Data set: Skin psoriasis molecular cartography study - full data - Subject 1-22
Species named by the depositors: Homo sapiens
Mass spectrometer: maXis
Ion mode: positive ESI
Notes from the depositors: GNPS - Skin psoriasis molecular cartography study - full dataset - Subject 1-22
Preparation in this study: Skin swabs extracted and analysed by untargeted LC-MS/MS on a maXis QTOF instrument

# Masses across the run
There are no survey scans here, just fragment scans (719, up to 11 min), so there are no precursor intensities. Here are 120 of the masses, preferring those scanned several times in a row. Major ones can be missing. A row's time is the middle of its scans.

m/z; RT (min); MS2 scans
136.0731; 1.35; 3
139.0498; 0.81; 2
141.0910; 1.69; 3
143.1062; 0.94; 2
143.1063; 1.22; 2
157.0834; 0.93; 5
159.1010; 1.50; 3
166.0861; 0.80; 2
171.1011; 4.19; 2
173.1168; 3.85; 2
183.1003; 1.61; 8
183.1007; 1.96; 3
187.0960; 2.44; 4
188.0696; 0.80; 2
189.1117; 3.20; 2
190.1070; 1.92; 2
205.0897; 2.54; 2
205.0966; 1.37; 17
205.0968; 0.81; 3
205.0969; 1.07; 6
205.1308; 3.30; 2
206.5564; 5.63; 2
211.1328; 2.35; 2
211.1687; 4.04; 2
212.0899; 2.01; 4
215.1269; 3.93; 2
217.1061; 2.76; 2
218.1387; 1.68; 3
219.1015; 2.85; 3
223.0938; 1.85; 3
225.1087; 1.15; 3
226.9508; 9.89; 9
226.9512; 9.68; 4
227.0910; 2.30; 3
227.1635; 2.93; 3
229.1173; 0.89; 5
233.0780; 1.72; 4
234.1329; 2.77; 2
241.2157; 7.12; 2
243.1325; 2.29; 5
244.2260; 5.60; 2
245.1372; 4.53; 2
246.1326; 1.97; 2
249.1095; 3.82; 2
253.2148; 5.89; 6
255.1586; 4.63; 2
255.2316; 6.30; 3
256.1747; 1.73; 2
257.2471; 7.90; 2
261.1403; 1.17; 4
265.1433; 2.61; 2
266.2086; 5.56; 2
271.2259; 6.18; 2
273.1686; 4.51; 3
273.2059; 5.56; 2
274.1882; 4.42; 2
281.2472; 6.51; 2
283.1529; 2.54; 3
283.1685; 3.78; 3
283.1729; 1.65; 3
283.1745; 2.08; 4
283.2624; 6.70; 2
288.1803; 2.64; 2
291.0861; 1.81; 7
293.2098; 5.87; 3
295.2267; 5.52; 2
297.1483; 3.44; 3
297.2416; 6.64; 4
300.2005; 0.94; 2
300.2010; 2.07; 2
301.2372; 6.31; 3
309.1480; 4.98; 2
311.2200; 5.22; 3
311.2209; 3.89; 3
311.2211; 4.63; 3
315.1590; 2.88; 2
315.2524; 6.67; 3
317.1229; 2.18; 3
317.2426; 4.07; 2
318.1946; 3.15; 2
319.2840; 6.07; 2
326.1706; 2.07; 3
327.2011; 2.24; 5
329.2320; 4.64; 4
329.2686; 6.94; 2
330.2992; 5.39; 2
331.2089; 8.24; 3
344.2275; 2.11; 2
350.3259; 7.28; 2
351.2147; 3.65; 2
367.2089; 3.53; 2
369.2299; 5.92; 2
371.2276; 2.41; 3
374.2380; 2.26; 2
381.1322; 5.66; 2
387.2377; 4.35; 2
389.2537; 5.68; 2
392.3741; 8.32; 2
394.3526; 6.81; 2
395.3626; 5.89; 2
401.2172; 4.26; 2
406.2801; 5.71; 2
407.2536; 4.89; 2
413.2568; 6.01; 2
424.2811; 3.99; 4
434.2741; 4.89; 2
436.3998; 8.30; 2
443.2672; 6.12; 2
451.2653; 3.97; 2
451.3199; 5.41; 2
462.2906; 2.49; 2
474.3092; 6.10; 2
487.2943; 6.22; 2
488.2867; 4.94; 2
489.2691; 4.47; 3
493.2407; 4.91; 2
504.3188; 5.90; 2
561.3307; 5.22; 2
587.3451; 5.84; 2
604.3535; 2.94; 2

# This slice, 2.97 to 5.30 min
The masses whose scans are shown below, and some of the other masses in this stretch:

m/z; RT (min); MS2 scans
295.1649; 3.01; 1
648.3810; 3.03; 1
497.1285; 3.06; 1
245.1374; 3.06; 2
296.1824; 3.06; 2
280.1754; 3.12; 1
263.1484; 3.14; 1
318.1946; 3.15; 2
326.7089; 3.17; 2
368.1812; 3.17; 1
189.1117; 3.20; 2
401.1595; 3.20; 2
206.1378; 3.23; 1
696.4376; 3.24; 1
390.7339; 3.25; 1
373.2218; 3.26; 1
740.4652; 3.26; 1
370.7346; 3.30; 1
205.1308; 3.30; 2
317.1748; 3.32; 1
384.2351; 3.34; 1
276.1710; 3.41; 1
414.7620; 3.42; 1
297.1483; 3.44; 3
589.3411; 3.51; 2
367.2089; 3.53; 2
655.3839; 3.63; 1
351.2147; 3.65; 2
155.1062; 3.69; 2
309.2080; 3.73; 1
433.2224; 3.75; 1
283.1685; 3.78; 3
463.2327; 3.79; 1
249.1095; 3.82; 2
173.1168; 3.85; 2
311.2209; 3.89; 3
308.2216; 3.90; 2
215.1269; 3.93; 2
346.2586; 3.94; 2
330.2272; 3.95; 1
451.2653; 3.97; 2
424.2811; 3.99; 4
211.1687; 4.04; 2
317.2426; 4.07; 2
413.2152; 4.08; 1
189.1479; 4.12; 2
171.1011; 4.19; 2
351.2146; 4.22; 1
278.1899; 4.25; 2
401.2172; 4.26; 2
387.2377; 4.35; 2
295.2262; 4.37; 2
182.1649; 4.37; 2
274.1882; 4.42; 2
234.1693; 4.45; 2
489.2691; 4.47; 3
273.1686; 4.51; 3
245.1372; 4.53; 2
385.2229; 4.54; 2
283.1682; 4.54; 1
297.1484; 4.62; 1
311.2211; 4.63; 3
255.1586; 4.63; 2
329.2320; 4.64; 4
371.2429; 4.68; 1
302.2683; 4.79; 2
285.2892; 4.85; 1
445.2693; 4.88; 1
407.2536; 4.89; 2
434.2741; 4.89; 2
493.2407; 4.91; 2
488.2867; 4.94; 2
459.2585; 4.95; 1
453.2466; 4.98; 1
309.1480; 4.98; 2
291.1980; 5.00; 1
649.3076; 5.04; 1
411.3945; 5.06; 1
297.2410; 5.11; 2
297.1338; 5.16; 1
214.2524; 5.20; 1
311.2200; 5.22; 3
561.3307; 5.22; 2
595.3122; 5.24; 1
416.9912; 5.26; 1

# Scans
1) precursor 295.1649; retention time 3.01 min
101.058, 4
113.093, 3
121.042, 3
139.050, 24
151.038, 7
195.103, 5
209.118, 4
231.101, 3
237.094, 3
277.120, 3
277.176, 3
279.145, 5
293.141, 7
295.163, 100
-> C15H23N2O4+; most likely C15H22N2O4 as [M+H]+. No structure assigned.
Peak formulas, by exact mass: 139.050 C6H7N2O2+; 151.038 C8H7O3+; 195.103 C14H13N+•; 209.118 C12H17O3+; 231.101 C14H15O3+; 279.145 C15H21NO4+•; 295.163 precursor

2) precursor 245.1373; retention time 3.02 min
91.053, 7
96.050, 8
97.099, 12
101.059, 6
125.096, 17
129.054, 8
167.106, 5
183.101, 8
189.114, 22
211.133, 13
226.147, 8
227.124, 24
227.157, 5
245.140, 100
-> Ion formula C12H21O5+; adduct and structure open. A better scan would help confirm this.

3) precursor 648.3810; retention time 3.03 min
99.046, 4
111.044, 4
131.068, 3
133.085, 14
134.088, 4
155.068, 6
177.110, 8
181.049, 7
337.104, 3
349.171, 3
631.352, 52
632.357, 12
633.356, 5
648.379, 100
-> C28H58NO15+; most likely C28H54O15 as [M+NH4]+. No structure assigned.
Peak formulas, by exact mass: 111.044 C6H7O2+; 133.085 C6H13O3+; 181.049 C9H9O4+; 631.352 C28H55O15+; 648.379 precursor
Chance of each structure for C28H54O15 [M+NH4]+: OCCOCCOCCOCCOCCOCCOC1COC2C(OCCOCCOCCOCCOCCO)COC12 (in silico) (0.08); O=C(O)CCCCC(=O)OCCOCCOCCOCCOCCOCCOCCOCCOCCOCCOCCO (0.05); none of these (0.87)

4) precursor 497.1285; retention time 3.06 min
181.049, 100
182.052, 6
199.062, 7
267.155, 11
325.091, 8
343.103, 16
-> Tentatively COc1cc(C(=O)OCC2OC(Oc3cc(C(=O)O)ccc3O)C(O)C(O)C2O)cc(OC)c1O or a related isomer (C22H24O13, [M+H]+). A better scan would help confirm this.
Peak formulas, by exact mass: 181.049 C9H9O4+; 325.091 C15H17O8+; 343.103 C15H19O9+

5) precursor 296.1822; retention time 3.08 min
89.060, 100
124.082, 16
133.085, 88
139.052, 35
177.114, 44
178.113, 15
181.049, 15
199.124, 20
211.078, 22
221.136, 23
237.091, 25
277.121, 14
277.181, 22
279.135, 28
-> Low-mass fragments fit 89.060 C4H9O2+. Possible markers: 89.060 (polyethylene glycol unit).

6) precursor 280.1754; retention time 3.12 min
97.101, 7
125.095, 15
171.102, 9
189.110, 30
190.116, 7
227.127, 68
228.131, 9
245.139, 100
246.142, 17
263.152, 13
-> Level 3: C12H22O6 | [M+NH4]+ | MG 9:1;O2 or isomer. Only the carbons, unsaturation and extra oxygens of the chain are known.
Peak formulas, by exact mass: 125.095 C8H13O+; 171.102 C9H15O3+; 227.127 C12H19O4+; 245.139 C12H21O5+

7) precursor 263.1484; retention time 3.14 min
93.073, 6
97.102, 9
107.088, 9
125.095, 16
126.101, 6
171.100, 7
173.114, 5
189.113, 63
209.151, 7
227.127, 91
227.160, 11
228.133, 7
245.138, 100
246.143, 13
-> Appears at about the same time as scan 6, and the two masses fit one molecule, C12H22O6, as [M+NH4]+ there and [M+H]+ here. The ion is then C12H23O6+.
Peak formulas, by exact mass: 125.095 C8H13O+; 189.113 C9H17O4+; 227.127 C12H19O4+; 245.138 C12H21O5+

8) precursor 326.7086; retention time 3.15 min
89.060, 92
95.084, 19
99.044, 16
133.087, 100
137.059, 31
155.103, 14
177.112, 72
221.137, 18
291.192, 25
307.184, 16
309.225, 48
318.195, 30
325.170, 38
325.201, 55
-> Low-mass fragments fit 89.060 C4H9O2+. Possible markers: 89.060 (polyethylene glycol unit).

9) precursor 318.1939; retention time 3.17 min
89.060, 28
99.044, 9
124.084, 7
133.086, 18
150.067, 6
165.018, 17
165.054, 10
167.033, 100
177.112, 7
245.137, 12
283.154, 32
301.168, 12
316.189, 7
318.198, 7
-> Precursor loses NH3 to 301.168. Low-mass fragments fit 89.060 C4H9O2+. Possible markers: 89.060 (polyethylene glycol unit).

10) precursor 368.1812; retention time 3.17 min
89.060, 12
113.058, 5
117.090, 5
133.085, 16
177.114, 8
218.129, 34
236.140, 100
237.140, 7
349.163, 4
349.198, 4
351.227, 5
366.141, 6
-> Tentative composition C17H26N3O6+.
Peak formulas, by exact mass: 89.060 C4H9O2+; 117.090 C6H13O2+; 133.085 C6H13O3+; 218.129 C12H16N3O+; 236.140 C12H18N3O2+; 237.140 C16H17N2+
Chance of each structure for C17H25N3O6 [M+H]+: CCCC(=O)CC(C)=Cc1cn(C2OC(CO)C(O)C2O)c(=O)nc1N (0.33); none of these (0.67)

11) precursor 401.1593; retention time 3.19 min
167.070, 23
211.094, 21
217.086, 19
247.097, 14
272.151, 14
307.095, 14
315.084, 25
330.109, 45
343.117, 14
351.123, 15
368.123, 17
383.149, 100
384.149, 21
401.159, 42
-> [M+H-H2O]+ of C22H26O8; best candidate, uncertain: syringaresinol, COc1cc(C2OCC3C(c4cc(OC)c(O)c(OC)c4)OCC23)cc(OC)c1O.
Peak formulas, by exact mass: 167.070 C9H11O3+; 217.086 C13H13O3+; 247.097 C14H15O4+; 307.095 C19H15O4+; 315.084 C17H15O6+; 330.109 C18H18O6+•; 343.117 C19H19O6+; 351.123 C21H19O5+; 368.123 C21H20O6+•; 383.149 C22H23O6+; 401.159 precursor
Chance of each structure for C22H26O8 [M+H-H2O]+: syringaresinol, COc1cc(C2OCC3C(c4cc(OC)c(O)c(OC)c4)OCC23)cc(OC)c1O (0.56); none of these (0.44)

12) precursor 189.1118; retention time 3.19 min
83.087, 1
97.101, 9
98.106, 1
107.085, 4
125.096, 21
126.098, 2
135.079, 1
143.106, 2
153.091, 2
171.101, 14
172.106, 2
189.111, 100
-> [M+H]+, C9H16O4, O=C(O)CCCCCCCC(=O)O, Azelaic acid [level 2] Lipid shorthand: FA 9:1;O2.
Peak formulas, by exact mass: 97.101 C7H13+; 107.085 C8H11+; 125.096 C8H13O+; 135.079 C9H11O+; 143.106 C8H15O2+; 153.091 C9H13O2+; 171.101 C9H15O3+; 189.111 precursor

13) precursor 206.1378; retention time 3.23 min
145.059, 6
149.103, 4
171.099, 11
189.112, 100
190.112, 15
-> Appears at about the same time as scan 12, and together they fit one molecule, C9H16O4, as [M+H]+ there and [M+NH4]+ here. [M+NH4]+ of C9H16O4; best candidate, uncertain: Azelaic acid, O=C(O)CCCCCCCC(=O)O. A better scan would help confirm this.
Peak formulas, by exact mass: 189.112 C9H17O4+
Chance of each structure for C9H16O4 [M+NH4]+: Azelaic acid, O=C(O)CCCCCCCC(=O)O (0.61); Nonate, CCCCCC(CC(=O)O)C(=O)O (0.03); none of these (0.36)

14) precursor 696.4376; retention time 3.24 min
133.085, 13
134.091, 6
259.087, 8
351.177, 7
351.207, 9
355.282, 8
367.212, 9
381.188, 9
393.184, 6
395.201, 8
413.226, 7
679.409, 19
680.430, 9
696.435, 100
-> Tentative composition C30H66NO16+. A better scan would help confirm this.

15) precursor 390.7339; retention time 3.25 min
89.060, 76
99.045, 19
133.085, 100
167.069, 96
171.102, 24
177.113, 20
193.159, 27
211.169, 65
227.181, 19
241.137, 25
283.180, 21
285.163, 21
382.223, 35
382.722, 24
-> Low-mass fragments fit 99.045 C5H7O2+, 89.060 C4H9O2+. Possible markers: 89.060 (polyethylene glycol unit).

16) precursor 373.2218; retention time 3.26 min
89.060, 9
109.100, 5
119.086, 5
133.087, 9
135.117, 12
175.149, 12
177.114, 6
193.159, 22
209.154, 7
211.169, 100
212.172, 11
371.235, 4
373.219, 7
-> Tentatively CC1=C(CCC(C)OC2OC(CO)C(O)C(O)C2O)C(C)(C)CC(=O)C1 or a related isomer (C19H32O7, [M+H]+).
Peak formulas, by exact mass: 89.060 C4H9O2+; 109.100 C8H13+; 119.086 C9H11+; 133.087 C6H13O3+; 135.117 C10H15+; 175.149 C13H19+; 193.159 C13H21O+; 209.154 C13H21O2+; 211.169 C13H23O2+; 373.219 precursor

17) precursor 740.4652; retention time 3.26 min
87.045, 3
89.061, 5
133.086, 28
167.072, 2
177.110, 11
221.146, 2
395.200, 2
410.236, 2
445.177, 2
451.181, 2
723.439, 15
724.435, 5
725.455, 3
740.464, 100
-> Likely HO-PEG16-OH, OCCOCCOCCOCCOCCOCCOCCOCCOCCOCCOCCOCCOCCOCCOCCOCCO (C32H66O17, [M+NH4]+).
Peak formulas, by exact mass: 87.045 C4H7O2+; 89.061 C4H9O2+ (piece *CCOCCO); 133.086 C6H13O3+ (piece *CCOCCOCCO); 395.200 C28H27O2+; 723.439 C32H67O17+; 724.435 C31H66NO17+; 740.464 precursor
Chance of each structure for C32H66O17 [M+NH4]+: HO-PEG16-OH, OCCOCCOCCOCCOCCOCCOCCOCCOCCOCCOCCOCCOCCOCCOCCOCCO (0.83); none of these (0.17)

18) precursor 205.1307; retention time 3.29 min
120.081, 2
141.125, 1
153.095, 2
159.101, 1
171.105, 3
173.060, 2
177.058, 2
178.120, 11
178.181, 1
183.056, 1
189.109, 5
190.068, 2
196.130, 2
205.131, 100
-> Tentative composition C10H18N2NaO+. A better scan would help confirm this.

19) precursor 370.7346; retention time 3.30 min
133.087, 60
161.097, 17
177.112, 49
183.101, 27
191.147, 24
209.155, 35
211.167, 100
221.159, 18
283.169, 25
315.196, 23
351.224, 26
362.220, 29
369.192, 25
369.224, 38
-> No annotation.

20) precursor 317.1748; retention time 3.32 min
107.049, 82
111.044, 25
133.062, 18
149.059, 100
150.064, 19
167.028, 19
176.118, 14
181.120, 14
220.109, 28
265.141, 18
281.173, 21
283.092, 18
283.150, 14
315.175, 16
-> C19H25O4+; most likely C19H24O4 as [M+H]+. No structure assigned.
Peak formulas, by exact mass: 107.049 C7H7O+; 111.044 C6H7O2+; 149.059 C9H9O2+; 176.118 C12H16O+•; 220.109 C13H16O3+•

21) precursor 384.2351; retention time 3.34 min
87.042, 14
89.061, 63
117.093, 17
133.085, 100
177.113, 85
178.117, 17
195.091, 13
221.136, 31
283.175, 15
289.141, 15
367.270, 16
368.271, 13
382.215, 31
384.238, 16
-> Tentative composition C20H34NO6+. A better scan would help confirm this.
Peak formulas, by exact mass: 89.061 C4H9O2+; 133.085 C6H13O3+; 177.113 C8H17O4+; 283.175 C15H25NO4+•; 289.141 C17H21O4+; 384.238 precursor

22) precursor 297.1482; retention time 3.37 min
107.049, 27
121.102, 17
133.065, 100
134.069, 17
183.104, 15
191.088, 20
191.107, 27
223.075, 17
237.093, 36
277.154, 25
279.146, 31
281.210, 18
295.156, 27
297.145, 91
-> Low-mass fragments fit 121.102 C9H13+.

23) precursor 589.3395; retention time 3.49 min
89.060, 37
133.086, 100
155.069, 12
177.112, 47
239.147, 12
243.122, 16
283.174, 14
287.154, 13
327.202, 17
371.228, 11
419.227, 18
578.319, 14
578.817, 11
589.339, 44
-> Low-mass fragments fit 89.060 C4H9O2+. Possible markers: 89.060 (polyethylene glycol unit).

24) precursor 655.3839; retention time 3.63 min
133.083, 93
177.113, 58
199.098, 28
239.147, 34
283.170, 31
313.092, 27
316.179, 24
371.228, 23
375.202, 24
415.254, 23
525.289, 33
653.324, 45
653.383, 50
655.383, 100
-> Unassigned.

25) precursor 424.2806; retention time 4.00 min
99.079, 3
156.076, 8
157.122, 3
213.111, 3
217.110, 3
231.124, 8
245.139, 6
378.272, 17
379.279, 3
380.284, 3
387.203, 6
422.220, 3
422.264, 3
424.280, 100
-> Tentative composition C22H38N3O5+.
Peak formulas, by exact mass: 156.076 C6H10N3O2+; 157.122 C9H17O2+; 213.111 C11H17O4+; 217.110 C13H15NO2+•; 231.124 C11H19O5+; 245.139 C12H21O5+; 378.272 C21H36N3O3+; 424.280 precursor
Chance of each structure for C22H37N3O5 [M+H]+: O=C(O)CCCCCCCCCCCCCCC(=O)NC(Cc1cnc[nH]1)C(=O)O (in silico) (0.11); none of these (0.89)

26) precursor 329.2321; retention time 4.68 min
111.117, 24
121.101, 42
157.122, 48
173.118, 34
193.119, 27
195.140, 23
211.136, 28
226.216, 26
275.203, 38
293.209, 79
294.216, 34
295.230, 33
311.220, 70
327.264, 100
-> Ion formula C18H33O5+; adduct and structure open.

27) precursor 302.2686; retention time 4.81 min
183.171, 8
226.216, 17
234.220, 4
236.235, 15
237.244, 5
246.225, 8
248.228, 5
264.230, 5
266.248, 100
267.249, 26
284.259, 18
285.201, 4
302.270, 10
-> Tentative composition C17H36NO3+. A better scan would help confirm this.
Peak formulas, by exact mass: 226.216 C14H28NO+; 234.220 C16H28N+; 236.235 C16H30N+; 266.248 C17H32NO+; 284.259 C17H34NO2+; 302.270 precursor
Chance of each structure for C17H35NO3 [M+H]+: 2-dodecyl-5-(hydroxymethyl)pyrrolidine-3,4-diol, CCCCCCCCCCCCC1NC(CO)C(O)C1O (0.12); 2-(hydroxymethyl)-6-undecylpiperidine-3,4-diol, CCCCCCCCCCCC1CC(O)C(O)C(CO)N1 (0.08); 2-(1-hydroxytridecyl)pyrrolidine-3,4-diol, CCCCCCCCCCCCC(O)C1NCC(O)C1O (0.06); 2-dodecylpiperidine-3,4,5-triol, CCCCCCCCCCCCC1NCC(O)C(O)C1O (0.04); none of these (0.70)

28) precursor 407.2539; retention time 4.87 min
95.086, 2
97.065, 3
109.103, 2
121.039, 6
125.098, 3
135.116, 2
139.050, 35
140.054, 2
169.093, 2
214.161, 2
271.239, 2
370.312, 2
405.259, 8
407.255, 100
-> Low-mass fragments fit 135.116 C10H15+, 97.065 C6H9O+, 95.086 C7H11+. Ranked ion formulas (unconfirmed): C22H35N2O5+, score 0.17.

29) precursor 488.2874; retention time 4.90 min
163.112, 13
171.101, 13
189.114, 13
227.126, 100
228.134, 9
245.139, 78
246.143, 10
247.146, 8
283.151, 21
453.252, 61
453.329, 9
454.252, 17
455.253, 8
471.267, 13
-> Tentative composition C24H42NO9+.
Peak formulas, by exact mass: 163.112 C11H15O+; 171.101 C9H15O3+; 189.114 C12H15NO+•; 227.126 C12H19O4+; 245.139 C12H21O5+; 283.151 C15H23O5+; 454.252 C24H38O8+•

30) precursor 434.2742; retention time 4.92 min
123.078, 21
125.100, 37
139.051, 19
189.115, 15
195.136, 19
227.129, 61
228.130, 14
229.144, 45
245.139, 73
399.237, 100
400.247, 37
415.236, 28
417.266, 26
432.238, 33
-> Tentative composition C21H40NO8+.
Peak formulas, by exact mass: 189.115 C12H15NO+•; 195.136 C12H19O2+; 227.129 C12H19O4+; 229.144 C12H21O4+; 245.139 C12H21O5+; 399.237 C21H35O7+; 400.247 C21H36O7+•

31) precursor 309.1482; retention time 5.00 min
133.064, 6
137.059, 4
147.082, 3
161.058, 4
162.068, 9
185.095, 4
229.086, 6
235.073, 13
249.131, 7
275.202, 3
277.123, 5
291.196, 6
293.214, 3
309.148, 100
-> Tentative composition C20H21O3+.

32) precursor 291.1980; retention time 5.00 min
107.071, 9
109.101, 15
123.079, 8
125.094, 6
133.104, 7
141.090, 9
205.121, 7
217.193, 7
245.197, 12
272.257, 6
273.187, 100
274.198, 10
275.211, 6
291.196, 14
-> Precursor loses H2O to 273.187. Ranked ion formulas (unconfirmed): C15H31O3S+, score 0.67. Top candidate: [M+H]+ of C15H30O3S. Under C15H31O3S+: assigned ions: 273.187 C15H29O2S+, 141.090 C8H13O2+, 133.104 C7H17S+, 123.079 C8H11O+, 109.101 C8H13+, 107.071 C4H11O3+.

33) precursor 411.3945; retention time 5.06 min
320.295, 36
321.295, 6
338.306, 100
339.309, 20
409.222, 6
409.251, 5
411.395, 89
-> Tentative composition C25H51N2O2+.
Peak formulas, by exact mass: 338.306 C21H40NO2+; 411.395 precursor
Chance of each structure for C25H51N2O2 [M]+: CCCCCCC(O)CC=CCCCCCCCC(=O)NCCC[N+](C)(C)CC (0.14); none of these (0.86)

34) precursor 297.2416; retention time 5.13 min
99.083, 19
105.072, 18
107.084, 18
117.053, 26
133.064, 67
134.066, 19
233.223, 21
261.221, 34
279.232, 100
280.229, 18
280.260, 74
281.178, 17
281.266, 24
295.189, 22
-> Ion formula C18H33O3+; adduct and structure open. Some main peaks are unassigned, so the spectrum may be mixed.

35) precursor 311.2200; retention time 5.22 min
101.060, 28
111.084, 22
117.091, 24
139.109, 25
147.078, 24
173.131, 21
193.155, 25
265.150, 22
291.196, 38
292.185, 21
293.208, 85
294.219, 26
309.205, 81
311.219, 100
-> Tentative composition C18H31O4+. A better scan would help confirm this. Some main peaks are unassigned, so the spectrum may be mixed.

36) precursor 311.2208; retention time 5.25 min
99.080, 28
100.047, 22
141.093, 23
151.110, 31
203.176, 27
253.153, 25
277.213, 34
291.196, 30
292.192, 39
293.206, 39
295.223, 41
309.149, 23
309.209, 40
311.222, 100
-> Tentative composition C18H31O4+. A better scan would help confirm this. Some main peaks are unassigned, so the spectrum may be mixed.

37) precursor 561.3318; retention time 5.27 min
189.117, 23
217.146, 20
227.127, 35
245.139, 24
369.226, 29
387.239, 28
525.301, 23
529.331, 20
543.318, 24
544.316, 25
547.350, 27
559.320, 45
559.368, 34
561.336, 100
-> Precursor loses H2O to 543.318.

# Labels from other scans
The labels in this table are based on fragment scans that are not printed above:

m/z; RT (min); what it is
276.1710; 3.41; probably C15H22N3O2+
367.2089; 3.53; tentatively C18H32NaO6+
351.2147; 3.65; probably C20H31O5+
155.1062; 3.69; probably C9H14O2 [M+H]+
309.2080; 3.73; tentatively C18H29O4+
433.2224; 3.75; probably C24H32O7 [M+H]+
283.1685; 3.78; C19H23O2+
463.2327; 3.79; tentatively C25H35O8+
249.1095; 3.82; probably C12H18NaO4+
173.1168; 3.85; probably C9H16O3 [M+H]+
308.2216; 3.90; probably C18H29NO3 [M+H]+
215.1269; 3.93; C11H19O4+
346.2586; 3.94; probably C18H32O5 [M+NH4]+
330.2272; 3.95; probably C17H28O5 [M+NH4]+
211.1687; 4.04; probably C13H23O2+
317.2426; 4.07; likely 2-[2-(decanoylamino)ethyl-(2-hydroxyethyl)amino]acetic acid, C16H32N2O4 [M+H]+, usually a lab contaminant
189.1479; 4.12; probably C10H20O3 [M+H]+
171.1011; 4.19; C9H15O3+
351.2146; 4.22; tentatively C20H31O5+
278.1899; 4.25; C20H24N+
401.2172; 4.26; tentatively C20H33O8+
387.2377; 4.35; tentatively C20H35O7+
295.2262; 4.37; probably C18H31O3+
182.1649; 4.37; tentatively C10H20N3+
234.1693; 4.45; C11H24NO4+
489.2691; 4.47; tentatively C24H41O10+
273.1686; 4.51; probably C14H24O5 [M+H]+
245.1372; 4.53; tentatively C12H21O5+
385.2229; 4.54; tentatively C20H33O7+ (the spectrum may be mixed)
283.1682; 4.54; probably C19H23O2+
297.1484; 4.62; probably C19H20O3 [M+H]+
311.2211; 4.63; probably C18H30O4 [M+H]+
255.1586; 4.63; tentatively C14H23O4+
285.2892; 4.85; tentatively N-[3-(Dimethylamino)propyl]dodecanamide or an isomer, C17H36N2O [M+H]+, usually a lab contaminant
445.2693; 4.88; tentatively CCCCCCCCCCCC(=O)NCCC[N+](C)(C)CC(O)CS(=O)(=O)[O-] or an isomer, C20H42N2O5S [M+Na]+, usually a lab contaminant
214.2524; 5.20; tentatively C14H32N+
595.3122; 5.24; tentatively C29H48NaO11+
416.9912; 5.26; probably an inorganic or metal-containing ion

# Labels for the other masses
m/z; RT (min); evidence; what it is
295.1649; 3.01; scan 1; probably C15H22N2O4 [M+H]+
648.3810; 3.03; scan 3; probably C28H54O15 [M+NH4]+
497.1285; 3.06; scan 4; tentatively COc1cc(C(=O)OCC2OC(Oc3cc(C(=O)O)ccc3O)C(O)C(O)C2O)cc(OC)c1O or an isomer, C22H24O13 [M+H]+
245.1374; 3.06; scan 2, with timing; probably [M+H-H2O]+ of the molecule that gives 280.1754 (tentatively MG 9:1;O2 or an isomer)
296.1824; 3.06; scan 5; no label
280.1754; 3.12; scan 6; tentatively MG 9:1;O2 or an isomer, C12H22O6 [M+NH4]+
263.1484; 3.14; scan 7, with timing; probably [M+H]+ of the molecule that gives 280.1754 (tentatively MG 9:1;O2 or an isomer)
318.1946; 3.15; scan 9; no label
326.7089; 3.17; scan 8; no label
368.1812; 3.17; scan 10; tentatively C17H26N3O6+
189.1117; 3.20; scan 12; putatively Azelaic acid, C9H16O4 [M+H]+
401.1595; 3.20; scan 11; tentatively syringaresinol, C22H26O8 [M+H-H2O]+
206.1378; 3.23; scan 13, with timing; probably [M+NH4]+ of the molecule that gives 189.1117 (putatively Azelaic acid)
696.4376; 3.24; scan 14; tentatively C30H66NO16+
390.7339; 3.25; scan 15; no label
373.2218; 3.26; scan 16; tentatively CC1=C(CCC(C)OC2OC(CO)C(O)C(O)C2O)C(C)(C)CC(=O)C1 or an isomer, C19H32O7 [M+H]+
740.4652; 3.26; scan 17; likely HO-PEG16-OH, C32H66O17 [M+NH4]+, usually a lab contaminant
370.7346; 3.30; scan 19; no label
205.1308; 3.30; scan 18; tentatively C10H18N2NaO+
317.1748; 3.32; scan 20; probably C19H24O4 [M+H]+
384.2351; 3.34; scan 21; tentatively C20H34NO6+
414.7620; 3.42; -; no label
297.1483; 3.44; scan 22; no label
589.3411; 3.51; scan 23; no label
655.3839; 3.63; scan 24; no label
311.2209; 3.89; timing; probably [M+H-H2O]+ of the molecule that gives 346.2586 (C18H32O5)
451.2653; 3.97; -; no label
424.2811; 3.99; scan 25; tentatively C22H38N3O5+
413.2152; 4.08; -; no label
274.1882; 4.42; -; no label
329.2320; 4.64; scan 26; probably C18H33O5+
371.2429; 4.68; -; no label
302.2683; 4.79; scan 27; tentatively C17H36NO3+
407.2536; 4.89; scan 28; no label
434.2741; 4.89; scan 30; tentatively C21H40NO8+
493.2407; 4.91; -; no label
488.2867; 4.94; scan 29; tentatively C24H42NO9+
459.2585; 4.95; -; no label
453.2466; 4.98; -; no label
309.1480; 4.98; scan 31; tentatively C20H21O3+
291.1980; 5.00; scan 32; no label
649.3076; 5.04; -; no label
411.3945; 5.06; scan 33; tentatively C25H51N2O2+
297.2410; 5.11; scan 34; probably C18H33O3+ (the spectrum may be mixed)
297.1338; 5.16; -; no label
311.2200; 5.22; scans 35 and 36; tentatively C18H31O4+ (the spectrum may be mixed)
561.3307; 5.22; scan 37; no label

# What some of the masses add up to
- At 3.12 min, 3 masses probably come from one molecule, tentatively MG 9:1;O2 or an isomer (C12H22O6): 280.1754 [M+NH4]+, 263.1484 [M+H]+ and 245.1374 [M+H-H2O]+.
- At 3.20 min, 2 masses probably come from one molecule, putatively Azelaic acid (C9H16O4): 189.1117 [M+H]+ and 206.1378 [M+NH4]+.
- At 3.94 min, 2 masses probably come from one molecule, C18H32O5: 346.2586 [M+NH4]+ and 311.2209 [M+H-H2O]+.